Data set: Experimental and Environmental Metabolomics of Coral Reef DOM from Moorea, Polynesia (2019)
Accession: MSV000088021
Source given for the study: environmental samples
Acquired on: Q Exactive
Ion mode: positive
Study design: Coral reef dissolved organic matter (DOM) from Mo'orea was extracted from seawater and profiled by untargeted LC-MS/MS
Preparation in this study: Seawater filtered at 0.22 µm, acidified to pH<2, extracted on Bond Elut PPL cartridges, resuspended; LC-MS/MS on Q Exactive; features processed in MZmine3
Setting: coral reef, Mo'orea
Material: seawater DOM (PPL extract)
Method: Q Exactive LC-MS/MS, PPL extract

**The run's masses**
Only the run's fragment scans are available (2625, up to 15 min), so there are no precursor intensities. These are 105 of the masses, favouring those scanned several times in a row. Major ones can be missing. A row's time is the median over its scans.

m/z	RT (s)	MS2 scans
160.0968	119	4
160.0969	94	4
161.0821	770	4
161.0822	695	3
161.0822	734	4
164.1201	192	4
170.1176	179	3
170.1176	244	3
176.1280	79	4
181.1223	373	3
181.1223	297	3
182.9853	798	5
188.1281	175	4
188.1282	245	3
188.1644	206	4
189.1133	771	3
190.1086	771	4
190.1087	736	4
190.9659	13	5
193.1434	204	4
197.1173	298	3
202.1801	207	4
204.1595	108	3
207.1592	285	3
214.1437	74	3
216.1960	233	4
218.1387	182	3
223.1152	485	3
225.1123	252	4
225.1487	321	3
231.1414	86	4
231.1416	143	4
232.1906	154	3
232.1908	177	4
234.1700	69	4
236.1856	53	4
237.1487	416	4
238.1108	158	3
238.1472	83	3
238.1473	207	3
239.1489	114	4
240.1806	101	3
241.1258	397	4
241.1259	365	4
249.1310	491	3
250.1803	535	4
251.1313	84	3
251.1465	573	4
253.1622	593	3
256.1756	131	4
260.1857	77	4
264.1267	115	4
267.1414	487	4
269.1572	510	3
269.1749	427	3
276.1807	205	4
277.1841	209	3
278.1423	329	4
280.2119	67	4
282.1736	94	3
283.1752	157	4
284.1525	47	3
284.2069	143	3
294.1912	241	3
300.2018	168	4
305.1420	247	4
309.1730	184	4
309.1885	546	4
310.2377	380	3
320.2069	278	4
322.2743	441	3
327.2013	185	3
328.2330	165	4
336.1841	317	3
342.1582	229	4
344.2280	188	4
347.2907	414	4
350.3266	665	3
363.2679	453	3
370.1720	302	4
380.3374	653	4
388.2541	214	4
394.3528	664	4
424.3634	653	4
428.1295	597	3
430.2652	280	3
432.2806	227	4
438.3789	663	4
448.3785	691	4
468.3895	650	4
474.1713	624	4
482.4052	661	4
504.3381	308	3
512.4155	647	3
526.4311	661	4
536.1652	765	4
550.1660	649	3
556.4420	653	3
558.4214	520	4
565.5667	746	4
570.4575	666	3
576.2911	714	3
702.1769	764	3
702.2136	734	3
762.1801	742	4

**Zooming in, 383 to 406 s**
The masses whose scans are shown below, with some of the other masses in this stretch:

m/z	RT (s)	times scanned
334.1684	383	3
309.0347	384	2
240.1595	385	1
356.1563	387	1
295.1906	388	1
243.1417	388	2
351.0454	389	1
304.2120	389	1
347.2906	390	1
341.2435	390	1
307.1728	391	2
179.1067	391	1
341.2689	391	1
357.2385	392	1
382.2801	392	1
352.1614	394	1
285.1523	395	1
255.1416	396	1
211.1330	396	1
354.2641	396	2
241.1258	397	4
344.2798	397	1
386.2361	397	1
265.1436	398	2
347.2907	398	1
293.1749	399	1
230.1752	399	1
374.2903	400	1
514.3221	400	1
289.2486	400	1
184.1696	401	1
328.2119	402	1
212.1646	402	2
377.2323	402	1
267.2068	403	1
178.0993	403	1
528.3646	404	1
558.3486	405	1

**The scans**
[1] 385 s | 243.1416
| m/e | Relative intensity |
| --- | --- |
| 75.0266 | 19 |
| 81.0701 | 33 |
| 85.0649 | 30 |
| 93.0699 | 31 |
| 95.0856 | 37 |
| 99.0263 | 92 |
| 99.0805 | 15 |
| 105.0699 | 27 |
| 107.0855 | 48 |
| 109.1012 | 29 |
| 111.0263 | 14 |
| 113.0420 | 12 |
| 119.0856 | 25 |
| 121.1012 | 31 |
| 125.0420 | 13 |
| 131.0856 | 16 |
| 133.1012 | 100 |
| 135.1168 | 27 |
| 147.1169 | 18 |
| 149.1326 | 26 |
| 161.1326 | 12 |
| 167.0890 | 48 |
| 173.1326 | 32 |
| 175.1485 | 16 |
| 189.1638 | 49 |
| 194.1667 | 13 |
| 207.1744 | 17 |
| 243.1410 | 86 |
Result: Composition C13H23O2S+; not identified further. Confidence 0.94.
Fragment ions: 75.0266 C3H7S+ loss of C10H16O2; 81.0701 C6H9+ loss of C7H14O2S; 85.0649 C5H9O+ loss of C8H14OS; 93.0699 C7H9+ loss of C6H14O2S; 95.0856 C7H11+ loss of C6H12O2S; 99.0263 C5H7S+ loss of C8H16O2; 99.0805 C6H11O+ loss of C7H12OS; 105.0699 C8H9+; 107.0855 C8H11+ loss of C5H12O2S; 109.1012 C8H13+ loss of C5H10O2S; 111.0263 C6H7S+ loss of C7H16O2; 113.0420 C6H9S+ loss of C7H14O2; 119.0856 C9H11+; 121.1012 C9H13+ loss of C4H10O2S; 125.0420 C7H9S+ loss of C6H14O2; 131.0856 C10H11+; 133.1012 C10H13+; 135.1168 C10H15+ loss of C3H8O2S; 147.1169 C11H15+; 149.1326 C11H17+ loss of C2H6O2S; 161.1326 C12H17+; 167.0890 C10H15S+ loss of C3H8O2; 173.1326 C13H17+; 175.1485 C13H19+; 243.1410 C13H23O2S+ precursor

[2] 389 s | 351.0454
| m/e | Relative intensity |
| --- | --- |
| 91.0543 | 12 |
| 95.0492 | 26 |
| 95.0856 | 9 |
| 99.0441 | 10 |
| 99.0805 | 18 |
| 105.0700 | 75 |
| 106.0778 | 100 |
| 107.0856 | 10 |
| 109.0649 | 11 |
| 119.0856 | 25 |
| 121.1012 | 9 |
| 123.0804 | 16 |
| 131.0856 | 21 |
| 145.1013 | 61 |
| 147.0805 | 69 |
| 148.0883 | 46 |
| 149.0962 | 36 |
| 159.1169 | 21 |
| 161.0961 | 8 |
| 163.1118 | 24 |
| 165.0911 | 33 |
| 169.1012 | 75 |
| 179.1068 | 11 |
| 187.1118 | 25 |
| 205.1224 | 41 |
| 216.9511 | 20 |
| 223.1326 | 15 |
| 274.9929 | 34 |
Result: Low-mass fragments fit 149.0962 C10H13O+, 145.1013 C11H13+, 131.0856 C10H11+, 123.0804 C8H11O+, 121.1012 C9H13+, 119.0856 C9H11+, 109.0649 C7H9O+, 107.0856 C8H11+, 105.0700 C8H9+, 99.0805 C6H11O+, 99.0441 C5H7O2+, 95.0856 C7H11+, 95.0492 C6H7O+, 91.0543 C7H7+. Ranked ion formulas (unconfirmed): C14H16BrN4O2+ 0.35; C17H16ClO4S+ 0.23. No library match.

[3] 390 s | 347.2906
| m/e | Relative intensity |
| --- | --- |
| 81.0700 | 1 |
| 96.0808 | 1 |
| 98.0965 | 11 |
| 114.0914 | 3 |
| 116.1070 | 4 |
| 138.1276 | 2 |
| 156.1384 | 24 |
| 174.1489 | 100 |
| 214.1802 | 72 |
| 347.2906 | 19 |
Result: Composition C18H39N2O4+; not identified further. Confidence 0.92.
Fragment ions: 98.0965 C6H12N+; 156.1384 C9H18NO+ loss of C9H21NO3; 174.1489 C9H20NO2+ loss of C9H19NO2; 214.1802 C12H24NO2+ loss of C6H15NO2; 347.2906 C18H39N2O4+ precursor

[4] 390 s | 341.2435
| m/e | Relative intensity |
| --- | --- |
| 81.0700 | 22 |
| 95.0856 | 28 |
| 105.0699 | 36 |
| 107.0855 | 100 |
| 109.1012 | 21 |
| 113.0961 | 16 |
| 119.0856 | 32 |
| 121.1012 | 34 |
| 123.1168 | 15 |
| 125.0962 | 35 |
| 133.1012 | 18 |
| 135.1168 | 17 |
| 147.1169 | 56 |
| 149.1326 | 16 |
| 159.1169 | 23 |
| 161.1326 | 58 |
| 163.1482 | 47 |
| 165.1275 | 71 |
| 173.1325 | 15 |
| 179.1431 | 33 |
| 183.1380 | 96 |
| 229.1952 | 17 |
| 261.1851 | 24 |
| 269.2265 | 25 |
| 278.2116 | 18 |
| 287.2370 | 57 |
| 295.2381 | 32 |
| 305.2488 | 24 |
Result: Best ion formula, uncertain: C18H33N2O4+. Confidence 0.76.
Fragment ions: 81.0700 C6H9+; 95.0856 C7H11+; 105.0699 C8H9+; 107.0855 C8H11+; 109.1012 C8H13+; 113.0961 C7H13O+; 119.0856 C9H11+; 121.1012 C9H13+; 123.1168 C9H15+; 125.0962 C8H13O+; 133.1012 C10H13+; 135.1168 C10H15+; 147.1169 C11H15+ loss of C7H18N2O4; 149.1326 C11H17+ loss of C7H16N2O4; 159.1169 C12H15+; 161.1326 C12H17+ loss of C6H16N2O4; 163.1482 C12H19+ loss of C6H14N2O4; 165.1275 C11H17O+ loss of C7H16N2O3; 173.1325 C13H17+; 179.1431 C12H19O+ loss of C6H14N2O3; 183.1380 C11H19O2+ loss of C7H14N2O2; 229.1952 C17H25+; 261.1851 C17H25O2+; 278.2116 C17H28NO2+ loss of CH5NO2; 295.2381 C17H31N2O2+ loss of CH2O2

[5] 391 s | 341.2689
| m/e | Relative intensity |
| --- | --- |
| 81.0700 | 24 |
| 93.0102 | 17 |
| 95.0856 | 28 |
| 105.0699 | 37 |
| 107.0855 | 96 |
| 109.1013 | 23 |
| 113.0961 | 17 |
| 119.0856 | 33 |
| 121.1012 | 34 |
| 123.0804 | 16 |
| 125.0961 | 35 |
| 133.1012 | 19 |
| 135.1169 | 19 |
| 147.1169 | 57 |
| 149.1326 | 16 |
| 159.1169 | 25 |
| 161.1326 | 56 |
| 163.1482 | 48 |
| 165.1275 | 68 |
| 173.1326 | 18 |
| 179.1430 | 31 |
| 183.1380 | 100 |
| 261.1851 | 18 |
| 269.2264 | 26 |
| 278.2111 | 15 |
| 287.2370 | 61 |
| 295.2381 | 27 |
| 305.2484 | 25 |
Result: Likely formula C20H36O4 ([M+H]+, ion C20H37O4+). Confidence 0.92.
Fragment ions: 81.0700 C6H9+; 95.0856 C7H11+; 105.0699 C8H9+; 107.0855 C8H11+; 109.1013 C8H13+; 113.0961 C7H13O+; 119.0856 C9H11+; 121.1012 C9H13+; 123.0804 C8H11O+; 125.0961 C8H13O+; 133.1012 C10H13+; 135.1169 C10H15+; 147.1169 C11H15+; 149.1326 C11H17+ loss of C9H20O4; 159.1169 C12H15+; 161.1326 C12H17+; 163.1482 C12H19+ loss of C8H18O4; 165.1275 C11H17O+ loss of C9H20O3; 173.1326 C13H17+; 179.1430 C12H19O+ loss of C8H18O3; 183.1380 C11H19O2+ loss of C9H18O2; 261.1851 C17H25O2+; 269.2264 C20H29+; 287.2370 C20H31O+ loss of 3 H2O; 305.2484 C20H33O2+ loss of 2 H2O

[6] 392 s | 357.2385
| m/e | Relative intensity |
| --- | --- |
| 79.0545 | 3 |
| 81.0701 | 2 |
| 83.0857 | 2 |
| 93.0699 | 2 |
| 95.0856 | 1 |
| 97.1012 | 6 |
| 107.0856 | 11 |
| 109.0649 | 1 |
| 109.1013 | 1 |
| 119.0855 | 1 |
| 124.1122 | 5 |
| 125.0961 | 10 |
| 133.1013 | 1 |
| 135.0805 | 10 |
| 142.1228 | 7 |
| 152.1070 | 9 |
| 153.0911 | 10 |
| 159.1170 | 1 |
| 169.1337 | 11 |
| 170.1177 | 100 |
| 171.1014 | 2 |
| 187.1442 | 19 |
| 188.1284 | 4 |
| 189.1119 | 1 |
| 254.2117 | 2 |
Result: Likely formula C18H32N2O5 ([M+H]+, ion C18H33N2O5+). Confidence 0.94.
Fragment ions: 97.1012 C7H13+; 107.0856 C8H11+; 124.1122 C8H14N+; 125.0961 C8H13O+; 135.0805 C9H11O+; 142.1228 C8H16NO+; 152.1070 C9H14NO+; 153.0911 C9H13O2+; 169.1337 C9H17N2O+ loss of C9H16O4; 170.1177 C9H16NO2+ loss of C9H17NO3; 187.1442 C9H19N2O2+ loss of C9H14O3; 188.1284 C9H18NO3+ loss of C9H15NO2
Possible structures for C18H32N2O5 [M+H]+ (probability): NC(=O)CCCCCCCC(=O)NC(=O)CCCCCCCC(=O)O (in silico), p=19%; not listed, p=81%

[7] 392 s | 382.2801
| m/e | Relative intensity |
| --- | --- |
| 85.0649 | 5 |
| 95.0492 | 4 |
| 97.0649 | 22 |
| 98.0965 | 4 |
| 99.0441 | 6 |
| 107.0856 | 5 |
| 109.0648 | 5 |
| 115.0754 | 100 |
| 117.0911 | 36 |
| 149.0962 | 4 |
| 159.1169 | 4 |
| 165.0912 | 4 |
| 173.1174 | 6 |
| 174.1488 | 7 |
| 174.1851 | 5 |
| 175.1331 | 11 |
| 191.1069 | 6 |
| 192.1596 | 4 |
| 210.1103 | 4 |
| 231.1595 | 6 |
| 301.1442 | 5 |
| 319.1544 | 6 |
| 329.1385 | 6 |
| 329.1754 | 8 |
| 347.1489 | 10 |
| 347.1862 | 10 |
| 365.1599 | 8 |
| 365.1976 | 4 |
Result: Likely formula C18H36O7 ([M+NH4]+, ion C18H40NO7+). This scan alone may not settle the call. Confidence 0.91.
Fragment ions: 85.0649 C5H9O+; 97.0649 C6H9O+; 99.0441 C5H7O2+; 107.0856 C8H11+; 109.0648 C7H9O+; 115.0754 C6H11O2+; 117.0911 C6H13O2+; 149.0962 C10H13O+; 165.0912 C10H13O2+; 173.1174 C9H17O3+; 174.1488 C9H20NO2+; 174.1851 C10H24NO+; 175.1331 C9H19O3+; 191.1069 C12H15O2+; 192.1596 C9H22NO3+ loss of C9H18O4

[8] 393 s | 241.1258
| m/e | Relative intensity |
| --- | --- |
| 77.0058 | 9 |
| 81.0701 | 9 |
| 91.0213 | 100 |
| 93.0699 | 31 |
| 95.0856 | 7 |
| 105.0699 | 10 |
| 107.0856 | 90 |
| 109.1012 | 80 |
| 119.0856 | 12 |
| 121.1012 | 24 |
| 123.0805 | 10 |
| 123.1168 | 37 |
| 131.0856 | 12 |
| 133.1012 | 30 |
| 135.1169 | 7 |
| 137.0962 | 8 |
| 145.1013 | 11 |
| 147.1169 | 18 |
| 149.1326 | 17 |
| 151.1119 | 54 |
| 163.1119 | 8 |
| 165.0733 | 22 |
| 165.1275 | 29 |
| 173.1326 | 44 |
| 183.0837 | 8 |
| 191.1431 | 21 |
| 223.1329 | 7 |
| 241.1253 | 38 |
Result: Best ion formula, uncertain: C13H21O2S+. Confidence 0.84.
Fragment ions: 77.0058 C2H5OS+ loss of C11H16O; 81.0701 C6H9+ loss of C7H12O2S; 91.0213 C3H7OS+ loss of C10H14O; 93.0699 C7H9+ loss of C6H12O2S; 95.0856 C7H11+ loss of C6H10O2S; 105.0699 C8H9+ loss of C5H12O2S; 107.0856 C8H11+ loss of C5H10O2S; 109.1012 C8H13+ loss of C5H8O2S; 119.0856 C9H11+ loss of C4H10O2S; 121.1012 C9H13+ loss of C4H8O2S; 123.0805 C8H11O+ loss of C5H10OS; 123.1168 C9H15+ loss of C4H6O2S; 131.0856 C10H11+; 133.1012 C10H13+ loss of C3H8O2S; 135.1169 C10H15+ loss of C3H6O2S; 137.0962 C9H13O+ loss of C4H8OS; 145.1013 C11H13+; 147.1169 C11H15+ loss of C2H6O2S; 149.1326 C11H17+ loss of C2H4O2S; 151.1119 C10H15O+ loss of C3H6OS; 163.1119 C11H15O+ loss of C2H6OS; 165.0733 C10H13S+ loss of C3H8O2; 165.1275 C11H17O+ loss of C2H4OS; 173.1326 C13H17+; 183.0837 C10H15OS+ loss of C3H6O; 191.1431 C13H19O+ loss of H2OS; 241.1253 C13H21O2S+ precursor

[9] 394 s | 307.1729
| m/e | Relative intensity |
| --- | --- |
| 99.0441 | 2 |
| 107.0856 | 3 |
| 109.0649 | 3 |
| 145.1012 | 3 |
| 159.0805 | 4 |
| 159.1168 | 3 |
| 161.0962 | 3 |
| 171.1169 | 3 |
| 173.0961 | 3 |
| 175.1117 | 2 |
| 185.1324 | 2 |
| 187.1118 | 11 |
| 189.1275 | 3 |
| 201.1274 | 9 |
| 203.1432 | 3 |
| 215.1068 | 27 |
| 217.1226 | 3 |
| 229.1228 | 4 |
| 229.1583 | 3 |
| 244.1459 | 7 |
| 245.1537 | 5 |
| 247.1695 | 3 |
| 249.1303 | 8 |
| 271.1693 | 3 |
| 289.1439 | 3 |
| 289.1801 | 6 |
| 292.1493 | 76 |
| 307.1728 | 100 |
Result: Best ion formula, uncertain: C18H27O2S+. Confidence 0.53.
Fragment ions: 109.0649 C7H9O+ loss of C11H18OS; 159.0805 C11H11O+ loss of C7H16OS; 187.1118 C13H15O+ loss of C5H12OS; 201.1274 C14H17O+ loss of C4H10OS; 203.1432 C14H19O+ loss of C4H8OS; 215.1068 C14H15O2+; 229.1228 C15H17O2+; 245.1537 C16H21O2+ loss of C2H6S; 249.1303 C15H21OS+ loss of C3H6O; 271.1693 C18H23O2+; 292.1493 C17H24O2S+•; 307.1728 C18H27O2S+ precursor

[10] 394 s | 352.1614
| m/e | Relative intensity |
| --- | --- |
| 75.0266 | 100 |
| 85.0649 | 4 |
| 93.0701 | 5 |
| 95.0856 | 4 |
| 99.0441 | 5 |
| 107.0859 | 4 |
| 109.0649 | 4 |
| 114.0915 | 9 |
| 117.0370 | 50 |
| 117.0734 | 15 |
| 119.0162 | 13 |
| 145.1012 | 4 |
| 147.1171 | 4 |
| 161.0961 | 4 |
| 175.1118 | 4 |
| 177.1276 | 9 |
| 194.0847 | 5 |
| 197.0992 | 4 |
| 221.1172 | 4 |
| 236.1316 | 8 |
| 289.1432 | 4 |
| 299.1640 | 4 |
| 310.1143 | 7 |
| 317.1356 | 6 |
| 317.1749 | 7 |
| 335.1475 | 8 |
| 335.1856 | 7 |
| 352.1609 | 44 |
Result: Low-mass fragments fit 114.0915 C6H12NO+, 99.0441 C5H7O2+. Ranked ion formulas (unconfirmed): C15H30NO4S2+ 0.25. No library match.

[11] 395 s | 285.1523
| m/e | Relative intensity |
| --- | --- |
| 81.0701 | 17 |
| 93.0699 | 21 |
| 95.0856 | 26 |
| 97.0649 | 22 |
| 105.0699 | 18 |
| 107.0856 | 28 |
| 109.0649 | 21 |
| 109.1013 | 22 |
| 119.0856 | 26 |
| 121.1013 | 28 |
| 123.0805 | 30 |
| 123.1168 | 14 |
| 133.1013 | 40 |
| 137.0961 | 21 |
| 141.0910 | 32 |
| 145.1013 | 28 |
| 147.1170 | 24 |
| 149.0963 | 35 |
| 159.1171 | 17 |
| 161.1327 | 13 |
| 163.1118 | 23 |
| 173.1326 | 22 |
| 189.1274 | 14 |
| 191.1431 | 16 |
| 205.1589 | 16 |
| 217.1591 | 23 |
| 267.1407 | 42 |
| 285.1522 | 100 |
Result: Likely formula C15H24O3S ([M+H]+, ion C15H25O3S+). This scan alone may not settle the call. Confidence 0.84.
Fragment ions: 81.0701 C6H9+; 93.0699 C7H9+ loss of C8H16O3S; 95.0856 C7H11+ loss of C8H14O3S; 97.0649 C6H9O+ loss of C9H16O2S; 105.0699 C8H9+ loss of C7H16O3S; 107.0856 C8H11+ loss of C7H14O3S; 109.0649 C7H9O+ loss of C8H16O2S; 109.1013 C8H13+ loss of C7H12O3S; 119.0856 C9H11+ loss of C6H14O3S; 121.1013 C9H13+ loss of C6H12O3S; 123.0805 C8H11O+ loss of C7H14O2S; 123.1168 C9H15+ loss of C6H10O3S; 133.1013 C10H13+ loss of C5H12O3S; 137.0961 C9H13O+ loss of C6H12O2S; 141.0910 C8H13O2+ loss of C7H12OS; 145.1013 C11H13+; 147.1170 C11H15+ loss of C4H10O3S; 149.0963 C10H13O+ loss of C5H12O2S; 159.1171 C12H15+; 161.1327 C12H17+ loss of C3H8O3S; 163.1118 C11H15O+ loss of C4H10O2S; 173.1326 C13H17+; 189.1274 C13H17O+; 191.1431 C13H19O+ loss of C2H6O2S; 205.1589 C14H21O+ loss of CH4O2S; 217.1591 C15H21O+; 267.1407 C15H23O2S+ loss of H2O; 285.1522 C15H25O3S+ precursor

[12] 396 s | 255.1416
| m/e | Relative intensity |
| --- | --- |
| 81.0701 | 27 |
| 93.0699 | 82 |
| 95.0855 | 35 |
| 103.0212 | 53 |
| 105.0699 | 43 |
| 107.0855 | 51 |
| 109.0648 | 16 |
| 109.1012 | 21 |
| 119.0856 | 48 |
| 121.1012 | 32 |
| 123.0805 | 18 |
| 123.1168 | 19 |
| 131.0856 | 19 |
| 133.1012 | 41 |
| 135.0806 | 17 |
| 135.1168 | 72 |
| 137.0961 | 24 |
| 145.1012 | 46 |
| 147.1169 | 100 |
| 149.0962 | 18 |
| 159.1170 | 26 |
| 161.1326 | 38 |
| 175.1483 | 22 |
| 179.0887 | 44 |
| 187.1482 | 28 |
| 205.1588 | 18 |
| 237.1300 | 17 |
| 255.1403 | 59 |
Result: Composition C14H23O2S+; not identified further. Confidence 0.99.
Fragment ions: 81.0701 C6H9+ loss of C8H14O2S; 93.0699 C7H9+ loss of C7H14O2S; 95.0855 C7H11+ loss of C7H12O2S; 103.0212 C4H7OS+ loss of C10H16O; 105.0699 C8H9+ loss of C6H14O2S; 107.0855 C8H11+ loss of C6H12O2S; 109.0648 C7H9O+ loss of C7H14OS; 109.1012 C8H13+ loss of C6H10O2S; 119.0856 C9H11+ loss of C5H12O2S; 121.1012 C9H13+ loss of C5H10O2S; 123.0805 C8H11O+ loss of C6H12OS; 123.1168 C9H15+ loss of C5H8O2S; 131.0856 C10H11+; 133.1012 C10H13+ loss of C4H10O2S; 135.0806 C9H11O+ loss of C5H12OS; 135.1168 C10H15+ loss of C4H8O2S; 137.0961 C9H13O+ loss of C5H10OS; 145.1012 C11H13+; 147.1169 C11H15+ loss of C3H8O2S; 149.0962 C10H13O+ loss of C4H10OS; 159.1170 C12H15+; 161.1326 C12H17+ loss of C2H6O2S; 175.1483 C13H19+ loss of CH4O2S; 179.0887 C11H15S+ loss of C3H8O2; 187.1482 C14H19+; 205.1588 C14H21O+ loss of H2OS; 237.1300 C14H21OS+ loss of H2O; 255.1403 C14H23O2S+ precursor

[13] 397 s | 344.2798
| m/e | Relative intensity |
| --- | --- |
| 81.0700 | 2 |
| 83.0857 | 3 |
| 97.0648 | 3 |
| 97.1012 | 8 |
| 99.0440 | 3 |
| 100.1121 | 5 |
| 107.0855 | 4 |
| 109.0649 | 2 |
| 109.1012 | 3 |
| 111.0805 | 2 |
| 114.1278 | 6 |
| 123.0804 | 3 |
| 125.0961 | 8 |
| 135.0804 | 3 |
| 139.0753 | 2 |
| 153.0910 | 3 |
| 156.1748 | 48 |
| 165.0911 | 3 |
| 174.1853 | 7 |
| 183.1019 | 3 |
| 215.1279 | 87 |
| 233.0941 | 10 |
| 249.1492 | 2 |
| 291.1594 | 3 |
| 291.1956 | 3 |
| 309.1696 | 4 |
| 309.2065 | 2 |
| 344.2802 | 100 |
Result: Best ion formula, uncertain: C19H38NO4+. Confidence 0.82.
Fragment ions: 97.1012 C7H13+; 100.1121 C6H14N+; 107.0855 C8H11+; 114.1278 C7H16N+; 125.0961 C8H13O+; 156.1748 C10H22N+ loss of C9H16O4; 174.1853 C10H24NO+ loss of C9H14O3; 215.1279 C11H19O4+ loss of C8H19N; 344.2802 C19H38NO4+ precursor

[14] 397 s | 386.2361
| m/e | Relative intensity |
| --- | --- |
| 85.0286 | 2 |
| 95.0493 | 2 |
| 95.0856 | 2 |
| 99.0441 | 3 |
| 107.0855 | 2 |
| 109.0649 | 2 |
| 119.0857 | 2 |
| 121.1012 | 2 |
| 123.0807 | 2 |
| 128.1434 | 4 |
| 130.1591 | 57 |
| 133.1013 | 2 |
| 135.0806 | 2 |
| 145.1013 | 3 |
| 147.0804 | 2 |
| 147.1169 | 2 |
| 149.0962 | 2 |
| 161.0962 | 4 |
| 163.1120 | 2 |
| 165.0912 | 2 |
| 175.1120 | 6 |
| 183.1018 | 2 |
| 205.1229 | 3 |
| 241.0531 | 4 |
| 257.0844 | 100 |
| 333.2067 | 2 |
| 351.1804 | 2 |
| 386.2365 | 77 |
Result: Ranked ion formulas (unconfirmed): C20H36NO4S+ 0.80; C23H33ClN3+ 0.13. Top candidate: [M+H]+ of C20H35NO4S. Assuming C20H36NO4S+: fragment formulas: 257.0844 C12H17O4S+, 175.1120 C12H15O+, 130.1591 C8H20N+, 128.1434 C8H18N+. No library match.

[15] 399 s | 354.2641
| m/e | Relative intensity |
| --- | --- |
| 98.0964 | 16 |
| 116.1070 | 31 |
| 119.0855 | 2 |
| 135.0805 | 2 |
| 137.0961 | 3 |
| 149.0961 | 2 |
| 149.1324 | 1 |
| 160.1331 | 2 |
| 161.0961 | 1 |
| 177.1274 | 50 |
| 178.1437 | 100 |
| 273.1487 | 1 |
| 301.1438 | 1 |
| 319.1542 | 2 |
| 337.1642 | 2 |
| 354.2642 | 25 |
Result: Composition C20H36NO4+; not identified further. Confidence 0.97. Likely class: Benzene and substituted derivatives.
Fragment ions: 98.0964 C6H12N+; 116.1070 C6H14NO+; 177.1274 C12H17O+ loss of C8H19NO3; 178.1437 C8H20NO3+ loss of C12H16O; 354.2642 C20H36NO4+ precursor

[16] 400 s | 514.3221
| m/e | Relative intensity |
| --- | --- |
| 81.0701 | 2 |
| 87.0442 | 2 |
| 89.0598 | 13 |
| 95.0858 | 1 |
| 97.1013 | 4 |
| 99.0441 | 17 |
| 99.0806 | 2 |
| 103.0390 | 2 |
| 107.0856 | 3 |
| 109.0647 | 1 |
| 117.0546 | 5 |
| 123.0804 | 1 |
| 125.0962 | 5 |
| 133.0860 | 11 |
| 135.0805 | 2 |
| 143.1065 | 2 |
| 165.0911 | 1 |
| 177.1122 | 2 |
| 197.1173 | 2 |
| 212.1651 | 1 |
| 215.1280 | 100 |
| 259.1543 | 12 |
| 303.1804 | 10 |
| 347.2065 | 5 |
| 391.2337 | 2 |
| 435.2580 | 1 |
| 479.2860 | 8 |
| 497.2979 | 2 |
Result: Likely formula C23H44O11 ([M+NH4]+, ion C23H48NO11+). Confidence 0.79.
Fragment ions: 89.0598 C4H9O2+; 99.0441 C5H7O2+; 117.0546 C5H9O3+; 125.0962 C8H13O+; 133.0860 C6H13O3+; 215.1280 C11H19O4+; 259.1543 C13H23O5+; 479.2860 C23H43O10+ loss of H2O + NH3

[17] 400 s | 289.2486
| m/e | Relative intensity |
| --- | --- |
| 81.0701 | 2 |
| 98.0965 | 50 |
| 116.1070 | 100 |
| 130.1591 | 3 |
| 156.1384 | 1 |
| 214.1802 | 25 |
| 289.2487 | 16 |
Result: Likely formula C15H32N2O3 ([M+H]+, ion C15H33N2O3+). Confidence 0.87.
Fragment ions: 98.0965 C6H12N+ loss of C9H21NO3; 116.1070 C6H14NO+ loss of C9H19NO2; 214.1802 C12H24NO2+ loss of C3H9NO; 289.2487 C15H33N2O3+ precursor

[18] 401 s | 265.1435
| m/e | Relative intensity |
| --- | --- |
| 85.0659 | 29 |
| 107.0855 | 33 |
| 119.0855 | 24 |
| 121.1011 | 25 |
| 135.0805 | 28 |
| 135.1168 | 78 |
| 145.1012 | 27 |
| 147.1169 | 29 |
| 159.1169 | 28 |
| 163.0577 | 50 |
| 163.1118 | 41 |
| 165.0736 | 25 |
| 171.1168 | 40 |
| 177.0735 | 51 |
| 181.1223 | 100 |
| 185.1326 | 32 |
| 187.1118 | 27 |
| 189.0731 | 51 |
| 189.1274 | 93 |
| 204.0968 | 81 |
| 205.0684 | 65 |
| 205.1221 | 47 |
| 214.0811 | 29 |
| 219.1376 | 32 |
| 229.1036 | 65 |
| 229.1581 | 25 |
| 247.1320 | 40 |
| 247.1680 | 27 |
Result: Likely formula C15H20O4 ([M+H]+, ion C15H21O4+). Confidence 0.81.
Fragment ions: 107.0855 C8H11+ loss of C7H10O4; 119.0855 C9H11+ loss of C6H10O4; 121.1011 C9H13+ loss of C6H8O4; 135.0805 C9H11O+ loss of C6H10O3; 135.1168 C10H15+ loss of C5H6O4; 145.1012 C11H13+ loss of C4H8O4; 147.1169 C11H15+ loss of C4H6O4; 159.1169 C12H15+ loss of C3H6O4; 163.1118 C11H15O+ loss of C4H6O3; 171.1168 C13H15+ loss of C2H6O4; 181.1223 C11H17O2+ loss of C4H4O2; 185.1326 C14H17+ loss of CH4O4; 187.1118 C13H15O+ loss of C2H6O3; 189.1274 C13H17O+ loss of C2H4O3; 205.1221 C13H17O2+ loss of C2H4O2; 219.1376 C14H19O2+ loss of CH2O2

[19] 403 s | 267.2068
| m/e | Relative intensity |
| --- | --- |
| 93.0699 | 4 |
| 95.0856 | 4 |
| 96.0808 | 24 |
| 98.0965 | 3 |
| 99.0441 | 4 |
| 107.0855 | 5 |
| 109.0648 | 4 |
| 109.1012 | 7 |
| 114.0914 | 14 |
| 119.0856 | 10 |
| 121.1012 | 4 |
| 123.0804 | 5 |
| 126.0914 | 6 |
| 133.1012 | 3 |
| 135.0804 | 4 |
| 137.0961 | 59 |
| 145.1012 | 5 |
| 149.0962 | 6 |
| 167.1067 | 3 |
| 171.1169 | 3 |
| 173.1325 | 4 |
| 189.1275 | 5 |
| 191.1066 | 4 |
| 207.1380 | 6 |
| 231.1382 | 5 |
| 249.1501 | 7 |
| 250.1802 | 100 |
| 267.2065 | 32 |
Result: Composition C15H27N2O2+; not identified further. Confidence 0.97.
Fragment ions: 93.0699 C7H9+ loss of C8H18N2O2; 96.0808 C6H10N+ loss of C9H17NO2; 107.0855 C8H11+ loss of C7H16N2O2; 109.0648 C7H9O+ loss of C8H18N2O; 109.1012 C8H13+ loss of C7H14N2O2; 114.0914 C6H12NO+ loss of C9H15NO; 119.0856 C9H11+ loss of C6H16N2O2; 121.1012 C9H13+ loss of C6H14N2O2; 123.0804 C8H11O+ loss of C7H16N2O; 126.0914 C7H12NO+ loss of C8H15NO; 135.0804 C9H11O+ loss of C6H16N2O; 137.0961 C9H13O+ loss of C6H14N2O; 145.1012 C11H13+; 149.0962 C10H13O+ loss of C5H14N2O; 189.1275 C13H17O+; 207.1380 C13H19O2+ loss of C2H8N2; 250.1802 C15H24NO2+ loss of NH3; 267.2065 C15H27N2O2+ precursor

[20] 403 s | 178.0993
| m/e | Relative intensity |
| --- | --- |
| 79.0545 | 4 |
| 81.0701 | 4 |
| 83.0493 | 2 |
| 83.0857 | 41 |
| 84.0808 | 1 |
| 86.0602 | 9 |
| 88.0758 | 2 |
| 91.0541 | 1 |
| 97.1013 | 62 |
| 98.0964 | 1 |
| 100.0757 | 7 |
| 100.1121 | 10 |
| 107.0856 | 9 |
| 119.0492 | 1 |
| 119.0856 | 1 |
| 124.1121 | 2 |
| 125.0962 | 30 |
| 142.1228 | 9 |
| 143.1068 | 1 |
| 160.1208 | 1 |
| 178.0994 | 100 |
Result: Tentatively 8-chlorooctanamide, NC(=O)CCCCCCCCl (C8H16ClNO, [M+H]+). Confidence 0.64. Likely class: Fatty Acyls.
Fragment ions: 79.0545 C6H7+; 81.0701 C6H9+; 83.0857 C6H11+ loss of C2H6ClNO; 86.0602 C4H8NO+ loss of C4H9Cl; 97.1013 C7H13+ loss of CH4ClNO; 100.0757 C5H10NO+ loss of C3H7Cl; 100.1121 C6H14N+ loss of C2H3ClO; 142.1228 C8H16NO+ loss of HCl; 178.0994 C8H17ClNO+ precursor
Possible structures for C8H16ClNO [M+H]+ (probability): 8-chlorooctanamide, NC(=O)CCCCCCCCl, p=64%; not listed, p=36%

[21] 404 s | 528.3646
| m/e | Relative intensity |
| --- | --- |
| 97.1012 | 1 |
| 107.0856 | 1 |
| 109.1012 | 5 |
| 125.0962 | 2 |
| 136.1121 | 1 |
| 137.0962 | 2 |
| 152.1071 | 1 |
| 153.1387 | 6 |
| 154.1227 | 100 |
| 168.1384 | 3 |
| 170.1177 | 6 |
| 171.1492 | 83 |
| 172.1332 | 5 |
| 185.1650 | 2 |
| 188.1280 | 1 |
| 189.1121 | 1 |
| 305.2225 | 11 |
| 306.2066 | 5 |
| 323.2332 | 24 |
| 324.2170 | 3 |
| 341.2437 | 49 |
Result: Likely formula C27H49N3O7 ([M+H]+, ion C27H50N3O7+). This scan alone may not settle the call. Confidence 0.80.
Fragment ions: 109.1012 C8H13+; 153.1387 C9H17N2+; 154.1227 C9H16NO+; 170.1177 C9H16NO2+; 171.1492 C9H19N2O+; 172.1332 C9H18NO2+; 305.2225 C18H29N2O2+; 306.2066 C18H28NO3+; 323.2332 C18H31N2O3+; 341.2437 C18H33N2O4+ loss of C9H17NO3

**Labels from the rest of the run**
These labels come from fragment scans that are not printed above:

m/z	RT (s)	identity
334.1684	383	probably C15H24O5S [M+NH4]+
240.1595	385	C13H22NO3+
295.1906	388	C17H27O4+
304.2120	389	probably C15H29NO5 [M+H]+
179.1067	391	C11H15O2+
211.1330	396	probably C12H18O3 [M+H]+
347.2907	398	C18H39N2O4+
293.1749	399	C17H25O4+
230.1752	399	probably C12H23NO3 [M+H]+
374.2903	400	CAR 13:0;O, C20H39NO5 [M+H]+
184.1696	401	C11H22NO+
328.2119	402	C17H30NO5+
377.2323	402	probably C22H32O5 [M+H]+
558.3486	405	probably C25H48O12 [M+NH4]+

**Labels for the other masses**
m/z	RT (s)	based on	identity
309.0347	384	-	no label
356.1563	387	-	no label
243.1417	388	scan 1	C13H23O2S+
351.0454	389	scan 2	no label
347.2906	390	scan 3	C18H39N2O4+
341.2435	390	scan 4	tentatively C18H33N2O4+
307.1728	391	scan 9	tentatively C18H27O2S+
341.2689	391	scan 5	probably C20H36O4 [M+H]+
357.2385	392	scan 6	probably C18H32N2O5 [M+H]+
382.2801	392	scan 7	probably C18H36O7 [M+NH4]+
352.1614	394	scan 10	no label
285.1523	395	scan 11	probably C15H24O3S [M+H]+
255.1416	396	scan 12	C14H23O2S+
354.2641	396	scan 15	C20H36NO4+
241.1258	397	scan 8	tentatively C13H21O2S+
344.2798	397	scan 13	tentatively C19H38NO4+
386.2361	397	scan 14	no label
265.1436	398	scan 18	probably C15H20O4 [M+H]+
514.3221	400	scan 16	probably C23H44O11 [M+NH4]+
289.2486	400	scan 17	probably C15H32N2O3 [M+H]+
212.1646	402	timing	probably [M+H-H2O]+ of the molecule that gives 230.1752 (C12H23NO3)
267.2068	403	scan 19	C15H27N2O2+
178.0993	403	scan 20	tentatively 8-chlorooctanamide, C8H16ClNO [M+H]+
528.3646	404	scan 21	probably C27H49N3O7 [M+H]+

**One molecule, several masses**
- At 399 s, 2 masses probably come from one molecule, C12H23NO3: 230.1752 [M+H]+ and 212.1646 [M+H-H2O]+.